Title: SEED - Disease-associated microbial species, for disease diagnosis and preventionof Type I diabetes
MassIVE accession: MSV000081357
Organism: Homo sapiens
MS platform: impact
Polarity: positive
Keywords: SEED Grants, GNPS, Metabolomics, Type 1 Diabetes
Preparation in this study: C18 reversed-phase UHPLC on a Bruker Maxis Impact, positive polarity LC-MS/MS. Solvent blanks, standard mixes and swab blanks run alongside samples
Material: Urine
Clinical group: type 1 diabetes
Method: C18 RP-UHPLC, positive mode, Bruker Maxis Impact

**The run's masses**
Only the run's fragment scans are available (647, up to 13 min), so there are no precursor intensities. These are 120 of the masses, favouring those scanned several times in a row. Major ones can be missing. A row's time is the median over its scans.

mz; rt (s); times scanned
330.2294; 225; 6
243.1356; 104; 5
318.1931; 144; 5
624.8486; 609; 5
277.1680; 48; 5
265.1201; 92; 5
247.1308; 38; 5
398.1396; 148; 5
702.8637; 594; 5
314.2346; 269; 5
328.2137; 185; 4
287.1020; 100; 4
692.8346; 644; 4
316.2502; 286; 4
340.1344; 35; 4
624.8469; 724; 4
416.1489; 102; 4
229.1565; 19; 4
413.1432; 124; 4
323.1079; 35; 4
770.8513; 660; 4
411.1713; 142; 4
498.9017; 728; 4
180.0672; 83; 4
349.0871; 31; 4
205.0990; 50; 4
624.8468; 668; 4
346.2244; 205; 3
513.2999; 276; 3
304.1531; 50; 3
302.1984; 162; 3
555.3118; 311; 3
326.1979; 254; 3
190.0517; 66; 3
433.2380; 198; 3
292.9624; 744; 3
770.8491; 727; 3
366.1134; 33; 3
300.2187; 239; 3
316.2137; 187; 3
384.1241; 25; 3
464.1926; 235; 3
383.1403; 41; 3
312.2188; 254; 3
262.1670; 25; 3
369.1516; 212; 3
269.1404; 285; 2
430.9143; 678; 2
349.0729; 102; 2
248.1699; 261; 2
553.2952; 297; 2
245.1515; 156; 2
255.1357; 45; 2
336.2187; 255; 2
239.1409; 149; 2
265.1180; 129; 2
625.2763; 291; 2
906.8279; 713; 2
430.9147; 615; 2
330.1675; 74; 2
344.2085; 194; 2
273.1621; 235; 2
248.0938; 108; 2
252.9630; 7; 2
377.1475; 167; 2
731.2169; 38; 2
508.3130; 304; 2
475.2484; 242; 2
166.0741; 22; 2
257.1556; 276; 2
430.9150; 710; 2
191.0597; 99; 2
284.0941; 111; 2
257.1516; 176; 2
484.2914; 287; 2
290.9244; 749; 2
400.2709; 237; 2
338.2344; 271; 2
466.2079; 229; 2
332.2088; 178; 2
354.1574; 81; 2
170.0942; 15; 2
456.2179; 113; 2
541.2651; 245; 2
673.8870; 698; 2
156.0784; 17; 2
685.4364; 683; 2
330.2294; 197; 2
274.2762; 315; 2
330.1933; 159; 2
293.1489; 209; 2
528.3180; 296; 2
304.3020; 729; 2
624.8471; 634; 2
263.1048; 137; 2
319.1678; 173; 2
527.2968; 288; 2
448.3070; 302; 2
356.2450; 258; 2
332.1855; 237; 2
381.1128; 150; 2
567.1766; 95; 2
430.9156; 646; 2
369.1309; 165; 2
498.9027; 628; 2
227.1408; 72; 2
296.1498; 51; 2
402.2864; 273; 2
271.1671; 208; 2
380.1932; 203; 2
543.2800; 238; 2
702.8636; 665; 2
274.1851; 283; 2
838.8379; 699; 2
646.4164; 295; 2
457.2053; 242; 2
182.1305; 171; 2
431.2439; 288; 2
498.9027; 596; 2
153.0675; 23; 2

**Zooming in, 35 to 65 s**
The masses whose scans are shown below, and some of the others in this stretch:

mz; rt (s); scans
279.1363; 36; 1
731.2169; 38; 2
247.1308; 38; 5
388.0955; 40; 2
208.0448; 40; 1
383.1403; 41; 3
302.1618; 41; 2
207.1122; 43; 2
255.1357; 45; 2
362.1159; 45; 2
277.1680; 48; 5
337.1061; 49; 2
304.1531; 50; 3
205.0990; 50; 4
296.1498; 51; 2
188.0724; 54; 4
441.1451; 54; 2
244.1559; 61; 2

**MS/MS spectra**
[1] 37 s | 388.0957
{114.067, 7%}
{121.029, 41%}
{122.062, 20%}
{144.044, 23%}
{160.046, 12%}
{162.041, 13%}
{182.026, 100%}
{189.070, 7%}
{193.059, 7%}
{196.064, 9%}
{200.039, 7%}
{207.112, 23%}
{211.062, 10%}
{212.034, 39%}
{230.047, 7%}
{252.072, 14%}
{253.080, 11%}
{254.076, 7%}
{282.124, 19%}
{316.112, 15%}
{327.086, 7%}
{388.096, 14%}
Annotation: [M+Na]+ of C16H19N3O5S; a weak lead is Amoxicillin, CC1(C)SC2C(NC(=O)C(N)c3ccc(O)cc3)C(=O)N2C1C(=O)O or something close to it.
Peak formulas, by exact mass: 114.067 = C4H8N3O+; 121.029 = C7H5O2+; 122.062 = C7H8NO+; 144.044 = C7H7NNaO+; 162.041 = C5H8NO5+; 193.059 = C7H10N2NaO3+ (C9H9NO2S lost); 196.064 = C6H14NO4S+ (C10H5N2NaO lost); 200.039 = C8H10NO3S+ (C8H9N2NaO2 lost); 211.062 = C10H11O5+ (C6H8N3NaS lost); 252.072 = C12H14NO3S+ (C4H5N2NaO2 lost); 282.124 = C14H17N3NaO2+ (C2H2O3S lost); 388.096 = C16H19N3NaO5S+ (precursor)

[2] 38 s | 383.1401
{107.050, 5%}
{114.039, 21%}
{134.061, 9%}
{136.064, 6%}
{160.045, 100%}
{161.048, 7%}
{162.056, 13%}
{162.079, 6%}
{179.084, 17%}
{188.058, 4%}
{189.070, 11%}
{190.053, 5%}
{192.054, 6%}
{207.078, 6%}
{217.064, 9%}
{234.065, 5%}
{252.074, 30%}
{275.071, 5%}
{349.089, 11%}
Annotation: Comes out with scan 1, and the two masses fit one molecule, C16H19N3O5S, as [M+Na]+ there and [M+NH4]+ here. [M+NH4]+ of C16H19N3O5S; a weak lead is Amoxicillin, CC1(C)SC2C(NC(=O)C(N)c3ccc(O)cc3)C(=O)N2C1C(=O)O or something close to it.
Peak formulas, by exact mass: 107.050 = C7H7O+; 114.039 = C5H8NS+; 134.061 = C8H8NO+; 160.045 = C6H10NO2S+; 162.056 = C9H8NO2+; 179.084 = C9H11N2O2+; 188.058 = C7H10NO5+ (C9H13N3S lost); 207.078 = C10H11N2O3+ (C6H12N2O2S lost); 217.064 = C11H9N2O3+ (C5H14N2O2S lost); 252.074 = C15H12N2S+•; 275.071 = C10H15N2O5S+ (C6H8N2 lost)

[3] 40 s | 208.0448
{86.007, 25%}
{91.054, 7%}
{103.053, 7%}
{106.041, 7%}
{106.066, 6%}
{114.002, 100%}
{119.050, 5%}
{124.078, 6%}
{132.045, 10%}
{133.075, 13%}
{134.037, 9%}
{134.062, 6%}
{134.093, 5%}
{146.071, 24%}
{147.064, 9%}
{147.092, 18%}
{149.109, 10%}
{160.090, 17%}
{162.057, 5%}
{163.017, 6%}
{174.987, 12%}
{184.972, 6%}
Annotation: Ion formula probably C10H10NO2S+.
Peak formulas, by exact mass: 86.007 = C3H4NS+ (C7H6O2 lost); 91.054 = C7H7+ (C3H3NO2S lost); 106.066 = C7H8N+ (C3H2O2S lost); 114.002 = C4H4NOS+ (C6H6O lost); 119.050 = C8H7O+ (C2H3NOS lost); 132.045 = C8H6NO+ (C2H4OS lost); 134.062 = C8H8NO+ (C2H2OS lost); 162.057 = C9H8NO2+ (CH2S lost)

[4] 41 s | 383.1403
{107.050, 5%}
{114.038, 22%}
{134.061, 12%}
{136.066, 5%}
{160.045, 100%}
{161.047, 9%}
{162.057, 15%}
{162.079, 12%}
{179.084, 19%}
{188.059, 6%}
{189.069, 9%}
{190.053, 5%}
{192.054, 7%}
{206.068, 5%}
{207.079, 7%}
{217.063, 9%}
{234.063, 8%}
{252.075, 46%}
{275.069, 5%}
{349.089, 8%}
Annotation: Elutes with scan 1, and the two masses fit one molecule, C16H19N3O5S, as [M+Na]+ there and [M+NH4]+ here. [M+NH4]+ of C16H19N3O5S; a weak lead is Amoxicillin, CC1(C)SC2C(NC(=O)C(N)c3ccc(O)cc3)C(=O)N2C1C(=O)O or something close to it.
Peak formulas, by exact mass: 107.050 = C7H7O+; 114.038 = C5H8NS+; 134.061 = C8H8NO+; 160.045 = C6H10NO2S+; 162.057 = C9H8NO2+; 162.079 = C9H10N2O+•; 179.084 = C9H11N2O2+; 189.069 = C10H9N2O2+ (C6H14N2O3S lost); 207.079 = C10H11N2O3+ (C6H12N2O2S lost); 275.069 = C13H11N2O5+

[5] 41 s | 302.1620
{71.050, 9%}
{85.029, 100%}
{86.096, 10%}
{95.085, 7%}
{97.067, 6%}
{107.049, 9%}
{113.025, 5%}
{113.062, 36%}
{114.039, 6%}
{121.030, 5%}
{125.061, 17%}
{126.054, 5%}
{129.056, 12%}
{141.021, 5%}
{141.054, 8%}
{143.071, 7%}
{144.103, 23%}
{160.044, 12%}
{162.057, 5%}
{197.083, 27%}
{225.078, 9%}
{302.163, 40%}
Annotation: acylcarnitine; CAR 7:2;O2; C14H23NO6; [M+H]+.
Peak formulas, by exact mass: 71.050 = C4H7O+; 85.029 = C4H5O2+; 86.096 = C5H12N+; 95.085 = C7H11+; 107.049 = C7H7O+ (C7H17NO5 lost); 113.025 = C5H5O3+ (C9H19NO3 lost); 113.062 = C6H9O2+ (C8H15NO4 lost); 121.030 = C7H5O2+; 125.061 = C7H9O2+ (C7H15NO4 lost); 129.056 = C6H9O3+ (C8H15NO3 lost); 143.071 = C7H11O3+ (C7H13NO3 lost); 144.103 = C7H14NO2+ (C7H10O4 lost); 162.057 = C9H8NO2+; 197.083 = C10H13O4+ (C4H11NO2 lost); 225.078 = C11H13O5+; 302.163 = C14H24NO6+ (precursor)

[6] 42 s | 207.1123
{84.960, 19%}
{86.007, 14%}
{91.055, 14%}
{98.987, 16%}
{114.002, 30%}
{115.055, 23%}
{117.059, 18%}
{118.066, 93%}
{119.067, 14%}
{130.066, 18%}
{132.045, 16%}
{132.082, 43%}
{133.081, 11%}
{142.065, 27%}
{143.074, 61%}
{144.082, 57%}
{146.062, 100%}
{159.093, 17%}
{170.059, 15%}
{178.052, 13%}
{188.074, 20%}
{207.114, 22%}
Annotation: The ion is C9H16N2NaO2+. This ion alone may not settle the call. Some main peaks are unassigned, so the spectrum may be mixed.

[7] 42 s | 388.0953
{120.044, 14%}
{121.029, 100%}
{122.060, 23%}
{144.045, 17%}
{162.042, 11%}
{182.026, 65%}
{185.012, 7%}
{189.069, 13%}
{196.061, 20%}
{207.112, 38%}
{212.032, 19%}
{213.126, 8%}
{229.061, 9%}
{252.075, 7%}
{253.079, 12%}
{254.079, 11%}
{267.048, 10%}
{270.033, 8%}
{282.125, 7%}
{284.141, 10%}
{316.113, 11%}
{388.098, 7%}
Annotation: [M+Na]+ of C16H19N3O5S; a weak lead is Amoxicillin, CC1(C)SC2C(NC(=O)C(N)c3ccc(O)cc3)C(=O)N2C1C(=O)O or something close to it.
Peak formulas, by exact mass: 120.044 = C7H6NO+; 121.029 = C7H5O2+; 122.060 = C5H9NNaO+; 144.045 = C9H6NO+; 162.042 = C5H8NO5+; 229.061 = C10H10N2NaO3+ (C6H9NO2S lost); 252.075 = C12H11N3NaO2+ (C4H8O3S lost); 253.079 = C13H14N2NaS+ (C3H5NO5 lost); 267.048 = C14H12NaO2S+ (C2H7N3O3 lost); 270.033 = C11H9N3NaO2S+ (C5H10O3 lost); 388.098 = C16H19N3NaO5S+ (precursor)

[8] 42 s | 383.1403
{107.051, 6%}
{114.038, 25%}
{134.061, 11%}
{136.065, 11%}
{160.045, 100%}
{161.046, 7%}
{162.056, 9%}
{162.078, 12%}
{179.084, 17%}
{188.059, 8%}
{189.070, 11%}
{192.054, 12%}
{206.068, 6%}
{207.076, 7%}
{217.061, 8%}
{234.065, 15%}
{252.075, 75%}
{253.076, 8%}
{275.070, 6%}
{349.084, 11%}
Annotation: Elutes with scan 1, and together they fit one molecule, C16H19N3O5S, as [M+Na]+ there and [M+NH4]+ here. [M+NH4]+ of C16H19N3O5S; a weak lead is Amoxicillin, CC1(C)SC2C(NC(=O)C(N)c3ccc(O)cc3)C(=O)N2C1C(=O)O or something close to it.
Peak formulas, by exact mass: 107.051 = C7H7O+; 114.038 = C5H8NS+; 134.061 = C8H8NO+; 136.065 = C7H8N2O+•; 160.045 = C6H10NO2S+; 162.056 = C9H8NO2+; 162.078 = C6H12NO4+; 179.084 = C9H11N2O2+; 189.070 = C7H13N2O2S+ (C9H10N2O3 lost); 192.054 = C9H8N2O3+•; 207.076 = C5H11N4O5+ (C11H12S lost); 234.065 = C11H10N2O4+•; 275.070 = C13H11N2O5+

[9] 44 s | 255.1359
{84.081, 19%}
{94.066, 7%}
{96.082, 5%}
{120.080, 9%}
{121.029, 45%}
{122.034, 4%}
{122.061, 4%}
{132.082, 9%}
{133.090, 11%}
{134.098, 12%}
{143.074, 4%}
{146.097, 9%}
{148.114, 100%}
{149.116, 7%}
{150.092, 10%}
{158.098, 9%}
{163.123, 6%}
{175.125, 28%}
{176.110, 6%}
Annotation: C12H19N2O4+; most likely C12H18N2O4 as [M+H]+. No structure assigned.
Peak formulas, by exact mass: 84.081 = C5H10N+ (C7H9NO4 lost); 94.066 = C6H8N+ (C6H11NO4 lost); 96.082 = C6H10N+ (C6H9NO4 lost); 121.029 = C7H5O2+ (C5H14N2O2 lost); 122.061 = C7H8NO+ (C5H11NO3 lost); 132.082 = C9H10N+ (C3H9NO4 lost); 133.090 = C9H11N+•; 134.098 = C9H12N+ (C3H7NO4 lost); 146.097 = C10H12N+ (C2H7NO4 lost); 148.114 = C10H14N+ (C2H5NO4 lost); 150.092 = C9H12NO+ (C3H7NO3 lost); 158.098 = C11H12N+; 163.123 = C10H15N2+ (C2H4O4 lost); 175.125 = C11H15N2+ (CH4O4 lost); 176.110 = C11H14NO+ (CH5NO3 lost)

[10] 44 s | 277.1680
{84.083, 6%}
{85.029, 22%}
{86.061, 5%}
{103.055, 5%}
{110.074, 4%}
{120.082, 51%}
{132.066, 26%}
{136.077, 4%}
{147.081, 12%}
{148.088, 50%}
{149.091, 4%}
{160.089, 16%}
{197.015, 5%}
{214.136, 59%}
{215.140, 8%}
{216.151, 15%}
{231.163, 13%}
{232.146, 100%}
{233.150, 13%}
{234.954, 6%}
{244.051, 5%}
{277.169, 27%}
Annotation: C14H21N4O2+; most likely C14H20N4O2 as [M+H]+. No structure assigned. Likely class: Carboxylic acids and derivatives.
Peak formulas, by exact mass: 84.083 = C5H10N+ (C9H11N3O2 lost); 85.029 = C4H5O2+ (C10H16N4 lost); 86.061 = C4H8NO+ (C10H13N3O lost); 103.055 = C8H7+ (C6H14N4O2 lost); 120.082 = C8H10N+ (C6H11N3O2 lost); 136.077 = C8H10NO+ (C6H11N3O lost); 147.081 = C10H11O+ (C4H10N4O lost); 148.088 = C8H10N3+ (C6H11NO2 lost); 214.136 = C13H16N3+ (CH5NO2 lost); 216.151 = C13H18N3+ (CH3NO2 lost); 231.163 = C13H19N4+ (CH2O2 lost); 232.146 = C13H18N3O+ (CH3NO lost); 277.169 = C14H21N4O2+ (precursor)

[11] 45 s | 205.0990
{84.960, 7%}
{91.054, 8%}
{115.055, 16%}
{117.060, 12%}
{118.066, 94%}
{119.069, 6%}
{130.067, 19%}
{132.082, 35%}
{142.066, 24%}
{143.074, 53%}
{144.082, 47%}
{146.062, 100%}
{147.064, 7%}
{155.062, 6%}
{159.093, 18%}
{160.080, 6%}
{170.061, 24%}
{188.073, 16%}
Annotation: [M+H]+ of Tryptophan (C11H12N2O2); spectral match. NC(Cc1c[nH]c2ccccc12)C(=O)O. (Organoheterocyclic compounds > Indoles and derivatives).
Peak formulas, by exact mass: 91.054 = C7H7+ (C4H6N2O2 lost); 115.055 = C9H7+ (C2H6N2O2 lost); 118.066 = C8H8N+ (*c1c[nH]c2ccccc12); 130.067 = C9H8N+ indolylmethyl (quinolinium); 132.082 = C9H10N+ (*Cc1c[nH]c2ccccc12); 142.066 = C10H8N+ (CH5NO2 lost); 143.074 = C10H9N+•; 144.082 = C10H10N+ (CH3NO2 lost); 146.062 = C9H8NO+ (C2H5NO lost); 159.093 = C10H11N2+ tryptophan immonium; 170.061 = C11H8NO+ (H2O + NH3 lost); 188.073 = C11H10NO2+ (NH3 lost)

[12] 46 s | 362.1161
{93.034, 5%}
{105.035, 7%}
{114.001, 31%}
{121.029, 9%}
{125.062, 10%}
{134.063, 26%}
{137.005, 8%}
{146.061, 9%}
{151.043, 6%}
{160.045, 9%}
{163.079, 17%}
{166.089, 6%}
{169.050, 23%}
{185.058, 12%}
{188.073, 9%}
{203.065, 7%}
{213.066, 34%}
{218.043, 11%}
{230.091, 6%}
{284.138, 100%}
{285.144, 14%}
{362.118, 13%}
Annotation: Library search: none. No formula scored well. Small ions: 166.089 C9H12NO2+, 125.062 C7H9O2+.

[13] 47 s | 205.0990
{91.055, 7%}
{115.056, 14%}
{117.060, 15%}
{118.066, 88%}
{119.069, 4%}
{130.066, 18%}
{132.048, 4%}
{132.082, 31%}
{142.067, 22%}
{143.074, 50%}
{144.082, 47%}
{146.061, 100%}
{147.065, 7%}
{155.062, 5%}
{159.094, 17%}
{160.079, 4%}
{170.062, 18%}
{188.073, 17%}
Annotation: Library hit: Tryptophan; C11H12N2O2; [M+H]+; NC(Cc1c[nH]c2ccccc12)C(=O)O. Class: Indoles and derivatives.
Peak formulas, by exact mass: 91.055 = C7H7+ (C4H6N2O2 lost); 115.056 = C9H7+ (C2H6N2O2 lost); 118.066 = C8H8N+ (*c1c[nH]c2ccccc12); 130.066 = C9H8N+ indolylmethyl (quinolinium); 132.082 = C9H10N+ (*Cc1c[nH]c2ccccc12); 142.067 = C10H8N+ (CH5NO2 lost); 143.074 = C10H9N+•; 144.082 = C10H10N+ (CH3NO2 lost); 146.061 = C9H8NO+ (C2H5NO lost); 159.094 = C10H11N2+ tryptophan immonium; 170.062 = C11H8NO+ (H2O + NH3 lost); 188.073 = C11H10NO2+ (NH3 lost)

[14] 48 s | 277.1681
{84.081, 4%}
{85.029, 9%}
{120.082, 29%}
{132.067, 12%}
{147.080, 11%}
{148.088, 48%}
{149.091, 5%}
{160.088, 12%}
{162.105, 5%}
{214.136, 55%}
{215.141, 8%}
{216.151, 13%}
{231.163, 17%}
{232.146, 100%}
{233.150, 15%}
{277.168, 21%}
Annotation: C14H21N4O2+; most likely C14H20N4O2 as [M+H]+. No structure assigned. Likely class: Carboxylic acids and derivatives.
Peak formulas, by exact mass: 84.081 = C5H10N+ (C9H11N3O2 lost); 85.029 = C4H5O2+ (C10H16N4 lost); 120.082 = C8H10N+ (C6H11N3O2 lost); 147.080 = C8H9N3+•; 148.088 = C8H10N3+ (C6H11NO2 lost); 160.088 = C9H10N3+ (C5H11NO2 lost); 214.136 = C13H16N3+ (CH5NO2 lost); 216.151 = C13H18N3+ (CH3NO2 lost); 231.163 = C13H19N4+ (CH2O2 lost); 232.146 = C13H18N3O+ (CH3NO lost); 277.168 = C14H21N4O2+ (precursor)

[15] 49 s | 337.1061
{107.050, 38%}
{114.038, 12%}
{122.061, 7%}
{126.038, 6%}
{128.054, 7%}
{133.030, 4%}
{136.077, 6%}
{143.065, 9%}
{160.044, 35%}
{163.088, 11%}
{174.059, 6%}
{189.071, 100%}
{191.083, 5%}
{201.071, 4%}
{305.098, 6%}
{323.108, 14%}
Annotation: [M+Na]+ of C18H18O5; a weak lead is Diethylene glycol dibenzoate, O=C(OCCOCCOC(=O)c1ccccc1)c1ccccc1 or something close to it. This ion alone may not settle the call.
Peak formulas, by exact mass: 107.050 = C7H7O+; 133.030 = C8H5O2+; 189.071 = C15H9+; 201.071 = C16H9+

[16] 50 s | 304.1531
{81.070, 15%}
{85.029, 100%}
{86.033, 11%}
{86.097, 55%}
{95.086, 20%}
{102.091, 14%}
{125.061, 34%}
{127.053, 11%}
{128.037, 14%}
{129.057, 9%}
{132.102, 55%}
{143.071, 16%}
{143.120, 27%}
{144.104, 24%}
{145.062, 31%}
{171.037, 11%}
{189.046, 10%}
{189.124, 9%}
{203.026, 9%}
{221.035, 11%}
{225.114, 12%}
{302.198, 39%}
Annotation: C12H22N3O6+; most likely C12H21N3O6 as [M+H]+. No structure assigned.
Peak formulas, by exact mass: 81.070 = C6H9+; 85.029 = C4H5O2+; 86.097 = C5H12N+; 95.086 = C7H11+; 125.061 = C7H9O2+ (C5H13N3O4 lost); 129.057 = C6H9O3+ (C6H13N3O3 lost); 132.102 = C6H14NO2+ (C6H8N2O4 lost); 143.071 = C7H11O3+ (C5H11N3O3 lost); 143.120 = C7H15N2O+ (C5H7NO5 lost); 145.062 = C5H9N2O3+ (C7H13NO3 lost); 189.124 = C8H17N2O3+ (C4H5NO3 lost)

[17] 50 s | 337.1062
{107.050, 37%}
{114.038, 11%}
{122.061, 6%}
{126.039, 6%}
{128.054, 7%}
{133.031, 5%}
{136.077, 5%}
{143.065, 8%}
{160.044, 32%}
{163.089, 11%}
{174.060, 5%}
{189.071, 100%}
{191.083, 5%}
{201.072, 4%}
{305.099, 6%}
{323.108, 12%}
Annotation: [M+Na]+ of C18H18O5; a weak lead is Diethylene glycol dibenzoate, O=C(OCCOCCOC(=O)c1ccccc1)c1ccccc1 or something close to it. This ion alone may not settle the call.
Peak formulas, by exact mass: 107.050 = C7H7O+; 189.071 = C15H9+; 201.072 = C16H9+

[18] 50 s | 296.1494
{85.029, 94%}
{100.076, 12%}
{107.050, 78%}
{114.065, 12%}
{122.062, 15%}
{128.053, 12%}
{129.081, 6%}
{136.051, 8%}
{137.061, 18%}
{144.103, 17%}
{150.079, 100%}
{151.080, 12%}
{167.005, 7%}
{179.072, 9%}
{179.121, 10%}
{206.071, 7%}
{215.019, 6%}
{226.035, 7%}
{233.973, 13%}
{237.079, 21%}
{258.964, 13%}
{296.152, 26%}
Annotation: C15H22NO5+; most likely C15H21NO5 as [M+H]+. No structure assigned.
Peak formulas, by exact mass: 85.029 = C4H5O2+; 100.076 = C5H10NO+ (C10H12O4 lost); 107.050 = C7H7O+ (C8H15NO4 lost); 122.062 = C7H8NO+ (C8H14O4 lost); 137.061 = C8H9O2+ (C7H13NO3 lost); 144.103 = C7H14NO2+ (C8H8O3 lost); 179.072 = C10H11O3+ (C5H11NO2 lost); 237.079 = C12H13O5+ (C3H9N lost); 296.152 = C15H22NO5+ (precursor)

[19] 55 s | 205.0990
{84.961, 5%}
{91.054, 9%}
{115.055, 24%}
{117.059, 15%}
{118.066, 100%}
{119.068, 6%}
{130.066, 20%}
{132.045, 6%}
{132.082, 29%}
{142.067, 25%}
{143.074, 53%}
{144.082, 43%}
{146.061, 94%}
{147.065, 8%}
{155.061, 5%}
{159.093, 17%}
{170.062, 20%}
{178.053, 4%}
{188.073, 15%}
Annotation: Putatively Tryptophan (C11H12N2O2, [M+H]+): NC(Cc1c[nH]c2ccccc12)C(=O)O. Compound class: Organoheterocyclic compounds / Indoles and derivatives.
Peak formulas, by exact mass: 91.054 = C7H7+ (C4H6N2O2 lost); 115.055 = C9H7+ (C2H6N2O2 lost); 117.059 = C8H7N+•; 118.066 = C8H8N+ (*c1c[nH]c2ccccc12); 130.066 = C9H8N+ indolylmethyl (quinolinium); 132.082 = C9H10N+ (*Cc1c[nH]c2ccccc12); 142.067 = C10H8N+ (CH5NO2 lost); 143.074 = C10H9N+•; 144.082 = C10H10N+ (CH3NO2 lost); 146.061 = C9H8NO+ (C2H5NO lost); 159.093 = C10H11N2+ tryptophan immonium; 170.062 = C11H8NO+ (H2O + NH3 lost); 188.073 = C11H10NO2+ (NH3 lost)

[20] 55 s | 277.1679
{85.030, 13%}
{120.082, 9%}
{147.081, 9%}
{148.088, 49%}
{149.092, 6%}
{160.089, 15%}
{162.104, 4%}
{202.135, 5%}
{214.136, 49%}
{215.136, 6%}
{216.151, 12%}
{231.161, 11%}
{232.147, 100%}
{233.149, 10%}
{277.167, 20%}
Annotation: C14H21N4O2+; most likely C14H20N4O2 as [M+H]+. No structure assigned. Likely class: Carboxylic acids and derivatives.
Peak formulas, by exact mass: 85.030 = C4H5O2+ (C10H16N4 lost); 120.082 = C8H10N+ (C6H11N3O2 lost); 147.081 = C10H11O+ (C4H10N4O lost); 148.088 = C8H10N3+ (C6H11NO2 lost); 160.089 = C9H10N3+ (C5H11NO2 lost); 162.104 = C9H12N3+ (C5H9NO2 lost); 202.135 = C12H16N3+ (C2H5NO2 lost); 214.136 = C13H16N3+ (CH5NO2 lost); 216.151 = C13H18N3+ (CH3NO2 lost); 231.161 = C13H19N4+ (CH2O2 lost); 232.147 = C13H18N3O+ (CH3NO lost); 277.167 = C14H21N4O2+ (precursor)

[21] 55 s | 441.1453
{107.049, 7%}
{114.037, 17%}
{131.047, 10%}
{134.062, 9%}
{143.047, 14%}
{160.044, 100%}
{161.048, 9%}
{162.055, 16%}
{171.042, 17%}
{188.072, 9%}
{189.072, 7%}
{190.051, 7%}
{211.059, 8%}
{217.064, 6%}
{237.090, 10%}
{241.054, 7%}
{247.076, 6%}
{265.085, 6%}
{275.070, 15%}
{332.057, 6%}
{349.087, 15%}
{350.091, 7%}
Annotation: Ion formula probably C18H25N4O7S+.
Chance of each structure: CC1(C)SC(C(NC(=O)C(N)c2ccc(O)cc2)C(=O)NCC(=O)O)NC1C(=O)O as [M+H]+ (in silico) 6%; CC1(C)SC2C(NC(=O)C(NCC(=O)O)c3ccc(O)cc3)C(=O)N2C1C(=O)O as [M+NH4]+ (in silico) 5%; CC1(C)SC2C(NC(=O)C(NC(=O)CO)c3ccc(O)cc3)C(=O)N2C1C(=O)O as [M+NH4]+ (in silico) 3%; not listed 86%
Peak formulas, by exact mass: 114.037 = C5H8NS+; 131.047 = C4H7N2O3+; 134.062 = C8H8NO+; 143.047 = C5H7N2O3+; 160.044 = C6H10NO2S+; 171.042 = C6H7N2O4+; 188.072 = C11H10NO2+; 189.072 = C15H9+; 190.051 = C10H8NO3+; 217.064 = C11H9N2O3+; 237.090 = C11H13N2O4+; 265.085 = C12H13N2O5+ (C6H12N2O2S lost); 332.057 = C11H14N3O7S+ (C7H11N lost); 349.087 = C16H17N2O5S+ (C2H8N2O2 lost)

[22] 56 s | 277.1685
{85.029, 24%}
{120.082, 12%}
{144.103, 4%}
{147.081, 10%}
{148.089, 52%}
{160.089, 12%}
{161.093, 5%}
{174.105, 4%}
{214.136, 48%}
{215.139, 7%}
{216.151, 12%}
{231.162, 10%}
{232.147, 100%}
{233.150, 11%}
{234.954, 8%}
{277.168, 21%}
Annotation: C14H21N4O2+; most likely C14H20N4O2 as [M+H]+. No structure assigned. Likely class: Carboxylic acids and derivatives.
Peak formulas, by exact mass: 85.029 = C4H5O2+ (C10H16N4 lost); 120.082 = C8H10N+ (C6H11N3O2 lost); 144.103 = C7H14NO2+ (C7H7N3 lost); 147.081 = C10H11O+ (C4H10N4O lost); 148.089 = C8H10N3+ (C6H11NO2 lost); 214.136 = C13H16N3+ (CH5NO2 lost); 216.151 = C13H18N3+ (CH3NO2 lost); 231.162 = C13H19N4+ (CH2O2 lost); 232.147 = C13H18N3O+ (CH3NO lost); 277.168 = C14H21N4O2+ (precursor)

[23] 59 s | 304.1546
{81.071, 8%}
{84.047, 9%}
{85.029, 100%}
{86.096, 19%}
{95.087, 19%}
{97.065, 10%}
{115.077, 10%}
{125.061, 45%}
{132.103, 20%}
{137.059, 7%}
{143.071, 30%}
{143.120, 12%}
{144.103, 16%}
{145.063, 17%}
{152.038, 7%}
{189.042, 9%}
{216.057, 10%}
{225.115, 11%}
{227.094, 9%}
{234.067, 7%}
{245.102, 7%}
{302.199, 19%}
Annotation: Ion formula probably C12H22N3O6+.
Peak formulas, by exact mass: 81.071 = C6H9+; 85.029 = C4H5O2+; 95.087 = C7H11+; 97.065 = C6H9O+; 115.077 = C6H11O2+ (C6H11N3O4 lost); 125.061 = C7H9O2+ (C5H13N3O4 lost); 132.103 = C6H14NO2+ (C6H8N2O4 lost); 143.071 = C7H11O3+ (C5H11N3O3 lost); 144.103 = C7H14NO2+ (C5H8N2O4 lost); 227.094 = C11H15O5+ (CH7N3O lost)

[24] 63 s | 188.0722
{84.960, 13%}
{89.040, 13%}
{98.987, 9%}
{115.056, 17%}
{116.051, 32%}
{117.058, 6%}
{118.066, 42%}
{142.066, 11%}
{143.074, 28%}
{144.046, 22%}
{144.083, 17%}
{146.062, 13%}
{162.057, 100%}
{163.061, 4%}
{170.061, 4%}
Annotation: This mass peaks at the same time as that of scan 11, and together they fit one molecule, C11H12N2O2, as [M+H]+ there and [M+H-NH3]+ here. The ion is then C11H10NO2+.
Peak formulas, by exact mass: 89.040 = C7H5+ (C4H5NO2 lost); 115.056 = C9H7+ (C2H3NO2 lost); 116.051 = C8H6N+ (C3H4O2 lost); 118.066 = C8H8N+ (C3H2O2 lost); 142.066 = C10H8N+ (CH2O2 lost); 143.074 = C10H9N+•; 144.046 = C9H6NO+ (C2H4O lost); 144.083 = C10H10N+ (CO2 lost); 146.062 = C9H8NO+ (C2H2O lost); 162.057 = C9H8NO2+ (C2H2 lost); 170.061 = C11H8NO+ (H2O lost)

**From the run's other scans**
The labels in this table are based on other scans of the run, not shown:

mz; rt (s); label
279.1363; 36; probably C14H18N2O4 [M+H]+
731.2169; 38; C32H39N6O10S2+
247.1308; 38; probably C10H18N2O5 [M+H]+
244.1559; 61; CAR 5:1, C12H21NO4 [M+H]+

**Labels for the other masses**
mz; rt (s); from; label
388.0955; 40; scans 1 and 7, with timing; probably [M+Na]+ of the molecule that gives 383.1403 (tentatively Amoxicillin or an isomer)
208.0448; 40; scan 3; tentatively C10H10NO2S+
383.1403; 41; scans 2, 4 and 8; tentatively Amoxicillin or an isomer, C16H19N3O5S [M+NH4]+
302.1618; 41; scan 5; CAR 7:2;O2, C14H23NO6 [M+H]+
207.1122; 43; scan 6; probably C9H16N2NaO2+ (the spectrum may be mixed)
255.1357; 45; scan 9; probably C12H18N2O4 [M+H]+
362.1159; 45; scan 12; unknown
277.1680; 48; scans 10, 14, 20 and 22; probably C14H20N4O2 [M+H]+
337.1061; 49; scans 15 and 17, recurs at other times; tentatively Diethylene glycol dibenzoate or an isomer, C18H18O5 [M+Na]+, usually a lab contaminant (perhaps background, or a peak's tail)
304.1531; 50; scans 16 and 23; probably C12H21N3O6 [M+H]+
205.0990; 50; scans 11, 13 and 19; putatively Tryptophan, C11H12N2O2 [M+H]+
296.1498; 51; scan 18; probably C15H21NO5 [M+H]+
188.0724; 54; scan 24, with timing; probably [M+H-NH3]+ of the molecule that gives 205.0990 (putatively Tryptophan)
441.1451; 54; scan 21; tentatively C18H25N4O7S+

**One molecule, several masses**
- At 41 s, 2 masses probably come from one molecule, tentatively Amoxicillin or an isomer (C16H19N3O5S): 383.1403 [M+NH4]+ and 388.0955 [M+Na]+.
- At 50 s, 2 masses probably come from one molecule, putatively Tryptophan (C11H12N2O2): 205.0990 [M+H]+ and 188.0724 [M+H-NH3]+.